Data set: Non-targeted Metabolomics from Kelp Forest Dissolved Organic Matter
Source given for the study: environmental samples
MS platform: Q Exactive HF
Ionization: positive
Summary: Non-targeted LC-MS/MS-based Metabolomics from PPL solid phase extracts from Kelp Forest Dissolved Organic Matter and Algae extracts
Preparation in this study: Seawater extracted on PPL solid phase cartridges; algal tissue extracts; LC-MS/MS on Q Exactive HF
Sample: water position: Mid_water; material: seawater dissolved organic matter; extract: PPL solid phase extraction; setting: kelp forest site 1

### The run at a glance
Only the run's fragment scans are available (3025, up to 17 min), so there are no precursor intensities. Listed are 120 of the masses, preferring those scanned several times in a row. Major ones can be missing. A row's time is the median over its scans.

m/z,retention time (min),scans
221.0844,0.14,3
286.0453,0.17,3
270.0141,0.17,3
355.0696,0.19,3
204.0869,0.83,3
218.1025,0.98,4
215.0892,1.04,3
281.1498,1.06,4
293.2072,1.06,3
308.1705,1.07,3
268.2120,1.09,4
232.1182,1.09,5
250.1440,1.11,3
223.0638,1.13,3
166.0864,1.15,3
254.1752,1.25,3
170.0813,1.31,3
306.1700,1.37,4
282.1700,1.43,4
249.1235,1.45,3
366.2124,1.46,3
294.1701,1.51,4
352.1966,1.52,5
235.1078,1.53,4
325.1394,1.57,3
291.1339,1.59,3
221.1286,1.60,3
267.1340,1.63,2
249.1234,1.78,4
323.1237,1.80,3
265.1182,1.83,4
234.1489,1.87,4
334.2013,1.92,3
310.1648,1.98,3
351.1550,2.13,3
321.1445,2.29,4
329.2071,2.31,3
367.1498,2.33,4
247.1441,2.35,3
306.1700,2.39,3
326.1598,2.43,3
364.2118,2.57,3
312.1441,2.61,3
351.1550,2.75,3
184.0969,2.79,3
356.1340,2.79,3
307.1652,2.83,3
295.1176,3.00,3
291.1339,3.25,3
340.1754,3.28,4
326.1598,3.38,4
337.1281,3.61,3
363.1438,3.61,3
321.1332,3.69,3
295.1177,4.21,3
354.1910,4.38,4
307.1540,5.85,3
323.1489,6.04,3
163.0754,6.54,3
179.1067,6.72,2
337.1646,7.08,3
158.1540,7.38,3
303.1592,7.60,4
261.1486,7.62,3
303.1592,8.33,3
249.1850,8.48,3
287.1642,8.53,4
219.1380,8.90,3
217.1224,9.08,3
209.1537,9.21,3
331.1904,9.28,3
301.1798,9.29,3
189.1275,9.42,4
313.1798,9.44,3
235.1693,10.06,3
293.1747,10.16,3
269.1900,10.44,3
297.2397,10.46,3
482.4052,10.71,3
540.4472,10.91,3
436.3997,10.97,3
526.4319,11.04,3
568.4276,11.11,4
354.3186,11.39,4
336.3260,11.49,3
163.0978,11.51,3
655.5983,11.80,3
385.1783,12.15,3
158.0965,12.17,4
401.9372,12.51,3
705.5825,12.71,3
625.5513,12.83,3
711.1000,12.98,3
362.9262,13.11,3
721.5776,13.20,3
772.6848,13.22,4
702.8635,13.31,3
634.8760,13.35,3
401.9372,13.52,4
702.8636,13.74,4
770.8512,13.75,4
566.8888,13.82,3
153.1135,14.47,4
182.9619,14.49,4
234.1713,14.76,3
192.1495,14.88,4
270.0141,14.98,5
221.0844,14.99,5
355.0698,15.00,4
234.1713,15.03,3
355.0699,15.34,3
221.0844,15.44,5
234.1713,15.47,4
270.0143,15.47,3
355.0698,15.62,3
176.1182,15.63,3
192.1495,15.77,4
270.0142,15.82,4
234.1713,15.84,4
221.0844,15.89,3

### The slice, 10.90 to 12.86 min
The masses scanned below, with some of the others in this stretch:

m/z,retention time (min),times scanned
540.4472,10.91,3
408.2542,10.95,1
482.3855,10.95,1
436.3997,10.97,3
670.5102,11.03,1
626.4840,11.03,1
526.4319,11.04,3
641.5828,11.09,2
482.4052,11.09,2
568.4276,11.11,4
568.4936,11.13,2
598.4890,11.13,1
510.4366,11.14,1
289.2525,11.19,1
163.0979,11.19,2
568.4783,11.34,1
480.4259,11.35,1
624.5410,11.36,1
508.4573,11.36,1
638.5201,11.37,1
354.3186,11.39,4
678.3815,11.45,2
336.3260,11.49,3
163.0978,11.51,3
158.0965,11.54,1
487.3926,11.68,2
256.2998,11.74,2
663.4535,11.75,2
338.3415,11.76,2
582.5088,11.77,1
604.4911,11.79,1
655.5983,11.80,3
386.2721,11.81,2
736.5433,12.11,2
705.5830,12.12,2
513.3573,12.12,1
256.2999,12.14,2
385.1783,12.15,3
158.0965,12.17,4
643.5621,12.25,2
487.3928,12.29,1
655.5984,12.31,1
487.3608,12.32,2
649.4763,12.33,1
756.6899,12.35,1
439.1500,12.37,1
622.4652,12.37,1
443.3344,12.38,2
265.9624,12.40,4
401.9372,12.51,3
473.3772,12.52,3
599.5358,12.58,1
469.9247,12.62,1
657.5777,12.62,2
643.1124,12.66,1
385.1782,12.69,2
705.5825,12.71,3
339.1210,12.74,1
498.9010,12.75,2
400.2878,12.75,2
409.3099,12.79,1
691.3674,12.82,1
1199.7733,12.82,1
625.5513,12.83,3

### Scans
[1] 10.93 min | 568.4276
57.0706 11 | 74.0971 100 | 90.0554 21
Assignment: Small ions: 90.0554 C3H8NO2+, 74.0971 C4H12N+. Ranked ion formulas (unconfirmed): C36H59NO2P+, score 0.18. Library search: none.

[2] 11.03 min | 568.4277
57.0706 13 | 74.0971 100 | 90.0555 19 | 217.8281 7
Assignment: Small ions: 90.0555 C3H8NO2+, 74.0971 C4H12N+. Ranked ion formulas (unconfirmed): C36H59NO2P+, score 0.18. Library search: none.

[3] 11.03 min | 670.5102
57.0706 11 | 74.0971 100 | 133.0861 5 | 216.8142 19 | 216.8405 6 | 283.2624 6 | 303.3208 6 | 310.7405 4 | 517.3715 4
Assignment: Ion formula probably C34H72NO11+. A better scan would help confirm this.
Assigned peaks: m/z 133.0861 C6H13O3+ | m/z 57.0706 C4H9+

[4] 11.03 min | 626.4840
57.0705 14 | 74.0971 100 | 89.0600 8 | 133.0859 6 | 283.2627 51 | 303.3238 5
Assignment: Ion formula C32H68NO10+; adduct and structure open.
Assigned peaks: m/z 133.0859 C6H13O3+ | m/z 89.0600 C4H9O2+ | m/z 57.0705 C4H9+

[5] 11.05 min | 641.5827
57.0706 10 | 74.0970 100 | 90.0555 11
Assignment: Ranked ion formulas (unconfirmed): C38H77N2O5+, score 0.61. If C38H77N2O5+: fragments: 90.0555 C3H8NO2+, 74.0970 C4H12N+, 57.0706 C4H9+. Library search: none.

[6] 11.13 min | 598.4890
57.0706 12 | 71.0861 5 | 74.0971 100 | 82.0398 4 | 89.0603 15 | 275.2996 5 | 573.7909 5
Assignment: Ion formula C31H68NO9+; adduct and structure open. A better scan would help confirm this.
Assigned peaks: m/z 71.0861 C5H11+ | m/z 57.0706 C4H9+

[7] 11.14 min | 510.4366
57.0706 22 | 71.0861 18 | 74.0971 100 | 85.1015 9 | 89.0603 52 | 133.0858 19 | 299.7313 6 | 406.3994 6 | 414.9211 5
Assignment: Ion formula probably C27H60NO7+.
Assigned peaks: m/z 85.1015 C6H13+ | m/z 71.0861 C5H11+ | m/z 57.0706 C4H9+

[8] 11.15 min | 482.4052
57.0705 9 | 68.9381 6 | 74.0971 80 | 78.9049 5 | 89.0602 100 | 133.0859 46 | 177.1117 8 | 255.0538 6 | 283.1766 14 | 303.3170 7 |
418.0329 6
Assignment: Ion formula C25H56NO7+; adduct and structure open.
Assigned peaks: m/z 283.1766 C12H27O7+ | m/z 57.0705 C4H9+

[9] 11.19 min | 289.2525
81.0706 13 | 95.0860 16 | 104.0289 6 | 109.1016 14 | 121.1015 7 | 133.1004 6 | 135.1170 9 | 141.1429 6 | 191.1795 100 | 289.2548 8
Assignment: Ion formula C20H33O+; adduct and structure open.
Assigned peaks: m/z 289.2548 C20H33O+ precursor | m/z 191.1795 C14H23+ loss of C6H10O | m/z 135.1170 C10H15+ | m/z 121.1015 C9H13+ | m/z 109.1016 C8H13+ | m/z 95.0860 C7H11+ | m/z 81.0706 C6H9+

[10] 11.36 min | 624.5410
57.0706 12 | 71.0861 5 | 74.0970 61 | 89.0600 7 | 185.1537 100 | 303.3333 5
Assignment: Small ions: 89.0600 C4H9O2+, 74.0970 C4H12N+, 71.0861 C5H11+, 57.0706 C4H9+. Formula: undetermined. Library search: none.

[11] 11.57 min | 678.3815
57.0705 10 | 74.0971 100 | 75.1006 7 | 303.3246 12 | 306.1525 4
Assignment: Small ions: 74.0971 C4H12N+, 57.0705 C4H9+. Formula: undetermined. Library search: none.

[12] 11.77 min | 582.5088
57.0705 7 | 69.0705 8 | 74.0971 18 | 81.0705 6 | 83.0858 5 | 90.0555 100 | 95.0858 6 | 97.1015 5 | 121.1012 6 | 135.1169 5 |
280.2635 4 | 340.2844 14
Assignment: Ion C35H68NO5+, likely [M+H]+ of C35H67NO5; structure open.
Assigned peaks: m/z 280.2635 C18H34NO+ | m/z 135.1169 C10H15+ | m/z 121.1012 C9H13+ | m/z 97.1015 C7H13+ | m/z 95.0858 C7H11+ | m/z 90.0555 C3H8NO2+ | m/z 83.0858 C6H11+ | m/z 81.0705 C6H9+ | m/z 74.0971 C4H12N+ | m/z 69.0705 C5H9+ | m/z 57.0705 C4H9+
Chance of each structure for C35H67NO5 [M+H]+: COC(=O)CNC(=O)CC(CCCCCCCCCCCC(C)C)OC(=O)CCCCCCCCCCCC(C)C (in silico): 0.19 | not listed: 0.81

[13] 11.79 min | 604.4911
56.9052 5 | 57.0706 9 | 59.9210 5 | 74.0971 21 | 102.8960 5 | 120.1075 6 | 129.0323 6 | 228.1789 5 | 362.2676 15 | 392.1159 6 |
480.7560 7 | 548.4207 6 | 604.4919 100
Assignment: Elutes with scan 12, and the two masses fit one molecule, C35H67NO5, as [M+H]+ there and [M+Na]+ here. The ion is then C35H67NNaO5+.
Assigned peaks: m/z 604.4919 C35H67NNaO5+ precursor | m/z 362.2676 C20H37NNaO3+ | m/z 74.0971 C4H12N+ | m/z 57.0706 C4H9+

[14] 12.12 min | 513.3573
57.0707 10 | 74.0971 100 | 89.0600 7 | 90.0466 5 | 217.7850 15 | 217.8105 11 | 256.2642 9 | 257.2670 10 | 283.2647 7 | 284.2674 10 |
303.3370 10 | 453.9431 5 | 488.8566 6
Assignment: Small ions: 89.0600 C4H9O2+, 74.0971 C4H12N+. Formula: undetermined. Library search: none.

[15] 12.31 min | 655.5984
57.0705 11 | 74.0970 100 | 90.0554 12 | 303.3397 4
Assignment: Ranked ion formulas (unconfirmed): C39H79N2O5+, score 0.58. If C39H79N2O5+: peaks explained: 90.0554 C3H8NO2+, 74.0970 C4H12N+, 57.0705 C4H9+. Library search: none.

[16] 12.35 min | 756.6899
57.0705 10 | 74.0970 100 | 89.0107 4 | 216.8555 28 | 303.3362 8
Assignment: Small ions: 74.0970 C4H12N+, 57.0705 C4H9+. Formula: undetermined. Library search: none.

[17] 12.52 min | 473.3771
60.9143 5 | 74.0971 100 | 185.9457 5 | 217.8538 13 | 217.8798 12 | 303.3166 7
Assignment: Small ions: 74.0971 C4H12N+. Ranked ion formulas (unconfirmed): C26H53N2O3S+, score 0.15. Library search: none.

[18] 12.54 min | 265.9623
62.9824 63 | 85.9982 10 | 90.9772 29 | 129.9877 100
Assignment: Likely inorganic or metal-containing ion.

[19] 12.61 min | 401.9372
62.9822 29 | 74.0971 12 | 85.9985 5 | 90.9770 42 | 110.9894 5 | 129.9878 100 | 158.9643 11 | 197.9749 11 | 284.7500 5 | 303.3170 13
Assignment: Likely inorganic or metal-containing ion.

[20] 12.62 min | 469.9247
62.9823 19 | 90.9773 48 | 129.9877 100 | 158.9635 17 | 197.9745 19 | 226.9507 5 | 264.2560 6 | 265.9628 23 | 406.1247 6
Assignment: Likely inorganic or metal-containing ion.

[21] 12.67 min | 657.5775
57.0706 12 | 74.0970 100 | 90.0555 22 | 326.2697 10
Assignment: Small ions: 90.0555 C3H8NO2+, 74.0970 C4H12N+. Ranked ion formulas (unconfirmed): C38H77N2O6+, score 0.44. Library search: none.

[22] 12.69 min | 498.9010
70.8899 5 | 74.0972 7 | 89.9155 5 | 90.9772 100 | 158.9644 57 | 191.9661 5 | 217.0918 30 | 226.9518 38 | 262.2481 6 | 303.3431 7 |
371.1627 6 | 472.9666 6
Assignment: Likely salt cluster ion.

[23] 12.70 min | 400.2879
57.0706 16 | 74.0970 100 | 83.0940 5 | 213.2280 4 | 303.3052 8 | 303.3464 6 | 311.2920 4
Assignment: Ranked ion formulas (unconfirmed): C22H42NO3S+, score 0.79. If right, neutral C22H41NO3S, [M+H]+. If C22H42NO3S+: fragment formulas: 303.3052 C22H39+, 74.0970 C4H12N+, 57.0706 C4H9+. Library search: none.

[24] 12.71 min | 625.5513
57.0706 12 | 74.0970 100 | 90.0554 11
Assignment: Ranked ion formulas (unconfirmed): C37H73N2O5+, score 0.88. If right, neutral C37H72N2O5, [M+H]+. If C37H73N2O5+: peaks explained: 90.0554 C3H8NO2+, 74.0970 C4H12N+, 57.0706 C4H9+. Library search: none.

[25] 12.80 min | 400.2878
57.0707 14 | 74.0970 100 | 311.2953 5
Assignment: Ranked ion formulas (unconfirmed): C22H42NO3S+, score 0.69. If right, neutral C22H41NO3S, [M+H]+. If C22H42NO3S+: assigned product ions: 311.2953 C20H39O2+, 74.0970 C4H12N+, 57.0707 C4H9+. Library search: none.

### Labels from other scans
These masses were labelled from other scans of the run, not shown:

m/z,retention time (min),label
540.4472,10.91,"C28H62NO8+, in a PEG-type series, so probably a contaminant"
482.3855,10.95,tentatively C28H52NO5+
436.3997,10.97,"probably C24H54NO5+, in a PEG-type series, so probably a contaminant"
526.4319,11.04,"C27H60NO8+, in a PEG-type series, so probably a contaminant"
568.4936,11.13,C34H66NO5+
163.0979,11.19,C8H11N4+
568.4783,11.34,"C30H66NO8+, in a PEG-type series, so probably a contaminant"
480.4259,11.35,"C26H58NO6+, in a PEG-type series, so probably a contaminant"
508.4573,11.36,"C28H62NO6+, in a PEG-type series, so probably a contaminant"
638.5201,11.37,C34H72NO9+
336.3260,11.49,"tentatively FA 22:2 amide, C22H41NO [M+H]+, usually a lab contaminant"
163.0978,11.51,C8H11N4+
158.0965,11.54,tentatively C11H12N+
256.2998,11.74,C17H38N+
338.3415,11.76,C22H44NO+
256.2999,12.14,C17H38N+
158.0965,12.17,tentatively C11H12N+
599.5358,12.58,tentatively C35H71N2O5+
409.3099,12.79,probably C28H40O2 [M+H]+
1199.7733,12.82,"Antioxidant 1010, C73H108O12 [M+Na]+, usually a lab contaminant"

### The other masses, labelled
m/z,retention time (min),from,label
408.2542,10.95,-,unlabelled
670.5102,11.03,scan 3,tentatively C34H72NO11+
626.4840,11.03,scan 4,C32H68NO10+
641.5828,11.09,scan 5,unlabelled
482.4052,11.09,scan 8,"C25H56NO7+, in a PEG-type series, so probably a contaminant"
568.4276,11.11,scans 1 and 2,unlabelled
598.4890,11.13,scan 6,probably C31H68NO9+
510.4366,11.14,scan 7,tentatively C27H60NO7+
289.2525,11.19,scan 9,C20H33O+
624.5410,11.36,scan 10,unlabelled
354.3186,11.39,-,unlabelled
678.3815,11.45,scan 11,unlabelled
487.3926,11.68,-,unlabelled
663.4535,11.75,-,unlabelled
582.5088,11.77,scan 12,probably C35H67NO5 [M+H]+
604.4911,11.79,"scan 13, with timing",probably [M+Na]+ of the molecule that gives 582.5088 (C35H67NO5)
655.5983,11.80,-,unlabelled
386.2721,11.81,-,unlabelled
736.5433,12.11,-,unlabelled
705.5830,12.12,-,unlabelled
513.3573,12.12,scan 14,unlabelled
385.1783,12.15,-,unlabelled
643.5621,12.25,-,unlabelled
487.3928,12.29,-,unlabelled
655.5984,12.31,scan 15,unlabelled
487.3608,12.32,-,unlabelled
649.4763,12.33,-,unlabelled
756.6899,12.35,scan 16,unlabelled
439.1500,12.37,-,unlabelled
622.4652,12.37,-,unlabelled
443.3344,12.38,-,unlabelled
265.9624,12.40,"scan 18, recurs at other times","probably an inorganic or metal-containing ion (perhaps background, or a peak's tail)"
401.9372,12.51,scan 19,probably an inorganic or metal-containing ion
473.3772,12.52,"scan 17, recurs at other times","unlabelled (perhaps background, or a peak's tail)"
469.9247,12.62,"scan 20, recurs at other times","probably an inorganic or metal-containing ion (perhaps background, or a peak's tail)"
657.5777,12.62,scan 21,unlabelled
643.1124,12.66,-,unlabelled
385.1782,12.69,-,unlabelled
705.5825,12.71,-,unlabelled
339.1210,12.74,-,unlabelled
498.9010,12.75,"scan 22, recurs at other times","probably a salt cluster ion (perhaps background, or a peak's tail)"
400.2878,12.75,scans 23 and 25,unlabelled
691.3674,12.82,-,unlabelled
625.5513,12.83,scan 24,unlabelled

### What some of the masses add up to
- At 11.77 min, 2 masses probably come from one molecule, C35H67NO5: 582.5088 [M+H]+ and 604.4911 [M+Na]+.